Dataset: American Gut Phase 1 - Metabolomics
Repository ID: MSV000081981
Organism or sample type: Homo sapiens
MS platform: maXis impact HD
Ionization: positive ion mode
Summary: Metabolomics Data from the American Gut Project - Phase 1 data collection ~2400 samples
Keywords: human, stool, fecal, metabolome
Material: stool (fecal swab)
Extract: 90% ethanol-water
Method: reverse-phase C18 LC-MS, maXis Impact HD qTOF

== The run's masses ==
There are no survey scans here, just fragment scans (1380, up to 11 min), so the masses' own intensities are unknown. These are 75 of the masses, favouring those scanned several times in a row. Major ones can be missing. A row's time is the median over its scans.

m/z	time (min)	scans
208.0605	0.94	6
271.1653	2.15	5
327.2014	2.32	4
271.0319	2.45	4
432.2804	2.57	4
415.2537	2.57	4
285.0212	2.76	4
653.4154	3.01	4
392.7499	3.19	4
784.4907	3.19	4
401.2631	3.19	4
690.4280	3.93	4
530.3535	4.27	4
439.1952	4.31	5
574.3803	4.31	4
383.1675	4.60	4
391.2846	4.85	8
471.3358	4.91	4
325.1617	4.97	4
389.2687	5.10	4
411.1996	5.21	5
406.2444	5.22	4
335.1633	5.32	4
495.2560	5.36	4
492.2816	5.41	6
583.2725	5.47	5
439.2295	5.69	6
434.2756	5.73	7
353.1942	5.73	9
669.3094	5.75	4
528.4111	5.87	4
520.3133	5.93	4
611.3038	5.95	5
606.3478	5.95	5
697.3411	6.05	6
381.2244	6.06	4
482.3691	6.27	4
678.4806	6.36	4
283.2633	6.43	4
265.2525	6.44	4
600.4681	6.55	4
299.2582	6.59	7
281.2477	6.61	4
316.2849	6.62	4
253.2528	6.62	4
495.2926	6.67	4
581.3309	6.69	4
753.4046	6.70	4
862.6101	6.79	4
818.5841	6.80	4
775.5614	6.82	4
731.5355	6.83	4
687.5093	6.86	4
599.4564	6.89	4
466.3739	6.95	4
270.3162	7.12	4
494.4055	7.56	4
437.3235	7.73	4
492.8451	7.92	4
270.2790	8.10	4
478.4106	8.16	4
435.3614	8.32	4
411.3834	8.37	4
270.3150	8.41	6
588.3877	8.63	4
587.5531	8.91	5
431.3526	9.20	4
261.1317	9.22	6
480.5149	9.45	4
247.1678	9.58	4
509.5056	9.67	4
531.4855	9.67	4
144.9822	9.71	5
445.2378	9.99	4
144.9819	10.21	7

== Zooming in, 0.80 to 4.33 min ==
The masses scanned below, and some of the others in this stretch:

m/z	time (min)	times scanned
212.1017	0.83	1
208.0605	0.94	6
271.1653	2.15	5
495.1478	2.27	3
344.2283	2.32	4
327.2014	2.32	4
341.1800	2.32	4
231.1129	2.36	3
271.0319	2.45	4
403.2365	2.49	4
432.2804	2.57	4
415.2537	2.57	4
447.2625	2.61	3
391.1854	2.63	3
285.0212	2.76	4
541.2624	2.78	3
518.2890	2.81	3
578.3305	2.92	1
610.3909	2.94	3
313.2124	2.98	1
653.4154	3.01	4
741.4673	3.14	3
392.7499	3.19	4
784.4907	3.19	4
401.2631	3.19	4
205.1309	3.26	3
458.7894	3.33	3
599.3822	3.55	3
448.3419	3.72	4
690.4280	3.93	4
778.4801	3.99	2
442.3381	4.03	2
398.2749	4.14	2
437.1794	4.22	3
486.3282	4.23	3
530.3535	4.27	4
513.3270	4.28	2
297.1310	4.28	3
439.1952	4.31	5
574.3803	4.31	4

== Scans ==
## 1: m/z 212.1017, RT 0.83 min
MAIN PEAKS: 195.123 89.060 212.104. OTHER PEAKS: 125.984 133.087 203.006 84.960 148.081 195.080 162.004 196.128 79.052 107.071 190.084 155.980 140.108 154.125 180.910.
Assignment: By mass alone: 107.071 C4H11O3+, 89.060 C4H9O2+. Commonly read as 89.060 (polyethylene glycol unit), though other structures fit. No formula scored well. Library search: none.

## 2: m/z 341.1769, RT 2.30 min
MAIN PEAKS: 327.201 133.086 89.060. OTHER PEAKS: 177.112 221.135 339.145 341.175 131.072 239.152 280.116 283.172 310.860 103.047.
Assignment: By mass alone: 133.086 C6H13O3+, 89.060 C4H9O2+. Commonly read as 133.086 (polyethylene glycol unit), 89.060 (polyethylene glycol unit), though other structures fit. No formula scored well. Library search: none.

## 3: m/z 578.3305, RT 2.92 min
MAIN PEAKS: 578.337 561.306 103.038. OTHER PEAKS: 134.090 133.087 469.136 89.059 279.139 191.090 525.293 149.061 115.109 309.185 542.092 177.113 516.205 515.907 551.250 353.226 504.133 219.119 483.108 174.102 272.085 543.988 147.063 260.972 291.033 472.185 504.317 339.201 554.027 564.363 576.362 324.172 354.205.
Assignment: Precursor loses NH3 to 561.306. By mass alone: 103.038 C4H7O3+, 89.059 C4H9O2+. Commonly read as 89.059 (polyethylene glycol unit), though other structures fit. No formula scored well. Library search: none.

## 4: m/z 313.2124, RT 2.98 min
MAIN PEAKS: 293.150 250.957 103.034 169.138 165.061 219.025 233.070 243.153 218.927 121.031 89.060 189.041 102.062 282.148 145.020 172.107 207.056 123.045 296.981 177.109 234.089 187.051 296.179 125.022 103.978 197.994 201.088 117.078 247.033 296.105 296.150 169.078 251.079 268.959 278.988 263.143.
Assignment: By mass alone: 89.060 C4H9O2+. Commonly read as 89.060 (polyethylene glycol unit), though other structures fit. No formula scored well. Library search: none.

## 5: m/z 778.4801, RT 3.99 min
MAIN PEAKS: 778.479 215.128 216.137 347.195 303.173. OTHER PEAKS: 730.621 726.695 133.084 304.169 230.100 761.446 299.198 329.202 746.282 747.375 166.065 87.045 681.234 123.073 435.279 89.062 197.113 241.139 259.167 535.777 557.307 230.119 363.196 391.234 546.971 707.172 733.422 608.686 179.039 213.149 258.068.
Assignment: Ion formula C35H72NO17+; adduct and structure open. This scan alone may not settle the call.
Peak assignments:
  87.045: C4H7O2+
  166.065: C12H8N+
  213.149: C12H21O3+
  215.128: C11H19O4+
  216.137: C14H18NO+
  303.173: C22H23O+
  304.169: C21H22NO+
  363.196: C24H27O3+
  733.422: C33H65O17+ loss of C2H7N
  778.479: precursor

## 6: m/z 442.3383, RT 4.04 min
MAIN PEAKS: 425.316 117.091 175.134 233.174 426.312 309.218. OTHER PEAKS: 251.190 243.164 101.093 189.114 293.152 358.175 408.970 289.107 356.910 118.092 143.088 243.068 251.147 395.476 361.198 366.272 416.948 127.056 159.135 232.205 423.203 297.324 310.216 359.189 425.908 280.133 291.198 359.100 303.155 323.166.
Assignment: Ion formula probably C21H48NO8+. This scan alone may not settle the call.

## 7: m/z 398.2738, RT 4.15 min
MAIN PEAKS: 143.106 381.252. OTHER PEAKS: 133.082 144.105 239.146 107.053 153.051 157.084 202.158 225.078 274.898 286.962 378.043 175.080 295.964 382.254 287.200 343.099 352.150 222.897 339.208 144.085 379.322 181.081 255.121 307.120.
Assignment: Ion formula probably C18H40NO8+. This scan alone may not settle the call.
Chance of each structure for C18H36O8 [M+NH4]+:
  CC(=O)CCCCOCCOCCOCCOCCOCCOCCO 7%
  CCCCCC(=O)OCCOCCOCCOCCOCCOCCO 3%
  other 90%
Peak assignments:
  143.106: C8H15O2+
  202.158: C14H20N+

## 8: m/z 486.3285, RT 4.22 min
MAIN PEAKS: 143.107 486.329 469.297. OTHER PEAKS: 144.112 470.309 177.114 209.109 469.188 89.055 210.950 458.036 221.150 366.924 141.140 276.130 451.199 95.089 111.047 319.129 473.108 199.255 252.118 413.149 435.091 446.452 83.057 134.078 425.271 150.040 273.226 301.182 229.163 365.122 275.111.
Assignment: Ion formula probably C22H48NO10+. This ion alone may not settle the call.
Peak assignments:
  143.107: C8H15O2+
  469.297: C22H45O10+ loss of NH3
  486.329: precursor

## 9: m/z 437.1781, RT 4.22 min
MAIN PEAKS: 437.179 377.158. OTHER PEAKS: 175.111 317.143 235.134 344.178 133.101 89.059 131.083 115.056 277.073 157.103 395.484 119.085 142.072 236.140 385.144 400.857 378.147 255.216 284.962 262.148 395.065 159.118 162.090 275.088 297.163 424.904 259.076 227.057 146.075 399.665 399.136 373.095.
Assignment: Ion formula C20H30NaO9+; adduct and structure open.

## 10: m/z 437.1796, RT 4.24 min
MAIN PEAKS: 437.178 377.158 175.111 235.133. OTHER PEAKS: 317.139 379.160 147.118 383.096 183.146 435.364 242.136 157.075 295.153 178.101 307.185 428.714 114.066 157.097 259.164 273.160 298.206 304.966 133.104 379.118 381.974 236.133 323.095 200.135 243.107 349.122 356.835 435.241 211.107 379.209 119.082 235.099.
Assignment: Ion formula C20H30NaO9+; adduct and structure open. This scan alone may not settle the call.

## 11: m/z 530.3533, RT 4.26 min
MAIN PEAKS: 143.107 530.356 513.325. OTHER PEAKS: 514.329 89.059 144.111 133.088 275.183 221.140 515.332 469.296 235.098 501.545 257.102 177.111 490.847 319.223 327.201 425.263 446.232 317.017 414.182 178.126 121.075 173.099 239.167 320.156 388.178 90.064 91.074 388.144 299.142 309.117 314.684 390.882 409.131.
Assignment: [M+NH4]+ of C24H48O11; best candidate, uncertain: CCCCCC(=O)OCCOCCOCCOCCOCCOCCOCCOCCOCCO. Class: Fatty Acyls.
Chance of each structure for C24H48O11 [M+NH4]+:
  CCCCCC(=O)OCCOCCOCCOCCOCCOCCOCCOCCOCCO 70%
  other 30%
Peak assignments:
  89.059: C4H9O2+
  143.107: C8H15O2+
  513.325: C24H49O11+ loss of NH3
  530.356: precursor

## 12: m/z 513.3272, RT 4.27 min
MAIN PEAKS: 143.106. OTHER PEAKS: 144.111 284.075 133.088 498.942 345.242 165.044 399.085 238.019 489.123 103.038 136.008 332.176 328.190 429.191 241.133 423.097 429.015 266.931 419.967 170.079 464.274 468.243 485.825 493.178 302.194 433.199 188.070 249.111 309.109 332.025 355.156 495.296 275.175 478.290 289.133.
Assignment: Appears at about the same time as scan 11, and the two masses fit one molecule, C24H48O11, as [M+NH4]+ there and [M+H]+ here. The ion is then C24H49O11+.
Peak assignments:
  103.038: C4H7O3+
  143.106: C8H15O2+
  249.111: C14H17O4+

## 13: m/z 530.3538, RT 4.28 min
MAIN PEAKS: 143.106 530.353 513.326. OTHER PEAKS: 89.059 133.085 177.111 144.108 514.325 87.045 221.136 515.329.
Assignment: Likely CCCCCC(=O)OCCOCCOCCOCCOCCOCCOCCOCCOCCO (C24H48O11, [M+NH4]+). Class: Fatty Acyls.
Chance of each structure for C24H48O11 [M+NH4]+:
  CCCCCC(=O)OCCOCCOCCOCCOCCOCCOCCOCCOCCO 71%
  other 29%
Peak assignments:
  89.059: C4H9O2+
  133.085: C6H13O3+
  143.106: C8H15O2+
  513.326: C24H49O11+ loss of NH3
  530.353: precursor

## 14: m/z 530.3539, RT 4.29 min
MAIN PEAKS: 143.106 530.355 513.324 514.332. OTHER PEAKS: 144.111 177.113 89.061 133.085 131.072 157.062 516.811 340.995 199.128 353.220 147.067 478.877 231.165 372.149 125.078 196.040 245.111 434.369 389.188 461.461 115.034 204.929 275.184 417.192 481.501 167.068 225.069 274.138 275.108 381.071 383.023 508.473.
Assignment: [M+NH4]+ of C24H48O11; best candidate, uncertain: CCCCCC(=O)OCCOCCOCCOCCOCCOCCOCCOCCOCCO. Class: Fatty Acyls.
Chance of each structure for C24H48O11 [M+NH4]+:
  CCCCCC(=O)OCCOCCOCCOCCOCCOCCOCCOCCOCCO 69%
  other 31%
Peak assignments:
  133.085: C6H13O3+
  143.106: C8H15O2+
  177.113: C8H17O4+
  513.324: C24H49O11+ loss of NH3
  530.355: precursor

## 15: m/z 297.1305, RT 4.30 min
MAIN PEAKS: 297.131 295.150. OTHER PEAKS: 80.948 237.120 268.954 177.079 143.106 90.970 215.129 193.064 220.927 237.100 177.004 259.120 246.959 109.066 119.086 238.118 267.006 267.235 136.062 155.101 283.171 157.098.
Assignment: Ion formula probably C13H22NaO6+. This scan alone may not settle the call.

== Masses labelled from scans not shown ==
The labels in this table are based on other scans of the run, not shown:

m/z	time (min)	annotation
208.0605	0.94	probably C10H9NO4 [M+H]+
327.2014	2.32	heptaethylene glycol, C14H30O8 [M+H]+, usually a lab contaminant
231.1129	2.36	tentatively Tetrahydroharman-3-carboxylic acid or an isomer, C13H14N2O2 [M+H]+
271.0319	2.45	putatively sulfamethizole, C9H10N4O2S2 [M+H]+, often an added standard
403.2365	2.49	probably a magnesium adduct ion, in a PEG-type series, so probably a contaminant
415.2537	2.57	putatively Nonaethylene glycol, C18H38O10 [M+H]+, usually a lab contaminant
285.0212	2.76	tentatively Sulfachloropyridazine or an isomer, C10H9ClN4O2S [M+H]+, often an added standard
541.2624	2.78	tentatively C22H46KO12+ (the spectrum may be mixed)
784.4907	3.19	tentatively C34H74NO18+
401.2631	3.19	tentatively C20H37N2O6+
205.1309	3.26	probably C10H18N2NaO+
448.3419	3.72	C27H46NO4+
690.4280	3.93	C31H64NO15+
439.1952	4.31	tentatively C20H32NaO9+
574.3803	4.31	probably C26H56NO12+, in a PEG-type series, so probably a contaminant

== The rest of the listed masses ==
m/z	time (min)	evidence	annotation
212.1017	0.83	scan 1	unknown
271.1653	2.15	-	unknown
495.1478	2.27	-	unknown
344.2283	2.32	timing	probably [M+NH4]+ of the molecule that gives 327.2014 (heptaethylene glycol), usually a lab contaminant
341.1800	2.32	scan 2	unknown
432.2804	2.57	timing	probably [M+NH4]+ of the molecule that gives 415.2537 (putatively Nonaethylene glycol), usually a lab contaminant
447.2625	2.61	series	probably a PEG-type polymer or detergent, one of a series with steps of C2H4O
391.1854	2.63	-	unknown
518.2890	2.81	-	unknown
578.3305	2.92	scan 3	unknown
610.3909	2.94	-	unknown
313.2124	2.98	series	probably a PEG-type polymer or detergent, one of a series with steps of C2H4O
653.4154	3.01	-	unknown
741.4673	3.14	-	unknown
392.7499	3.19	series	probably a PEG-type polymer or detergent, one of a series with steps of C2H4O
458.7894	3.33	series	probably a PEG-type polymer or detergent, one of a series with steps of C2H4O
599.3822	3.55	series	probably a PEG-type polymer or detergent, one of a series with steps of C2H4O
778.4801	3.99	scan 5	probably C35H72NO17+
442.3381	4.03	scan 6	tentatively C21H48NO8+
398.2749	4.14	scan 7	tentatively C18H40NO8+
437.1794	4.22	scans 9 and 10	probably C20H30NaO9+
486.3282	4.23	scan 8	tentatively C22H48NO10+, in a PEG-type series, so probably a contaminant
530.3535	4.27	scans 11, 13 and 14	likely CCCCCC(=O)OCCOCCOCCOCCOCCOCCOCCOCCOCCO, C24H48O11 [M+NH4]+, usually a lab contaminant
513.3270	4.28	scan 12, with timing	probably [M+H]+ of the molecule that gives 530.3535 (likely CCCCCC(=O)OCCOCCOCCOCCOCCOCCOCCOCCOCCO), usually a lab contaminant
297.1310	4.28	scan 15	tentatively C13H22NaO6+

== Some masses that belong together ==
- At 2.32 min, 2 masses probably come from one molecule, heptaethylene glycol (C14H30O8), usually a lab contaminant: 327.2014 [M+H]+ and 344.2283 [M+NH4]+.
- At 2.57 min, 2 masses probably come from one molecule, putatively Nonaethylene glycol (C18H38O10), usually a lab contaminant: 415.2537 [M+H]+ and 432.2804 [M+NH4]+.
- At 4.27 min, 2 masses probably come from one molecule, likely CCCCCC(=O)OCCOCCOCCOCCOCCOCCOCCOCCOCCO (C24H48O11), usually a lab contaminant: 530.3535 [M+NH4]+ and 513.3270 [M+H]+.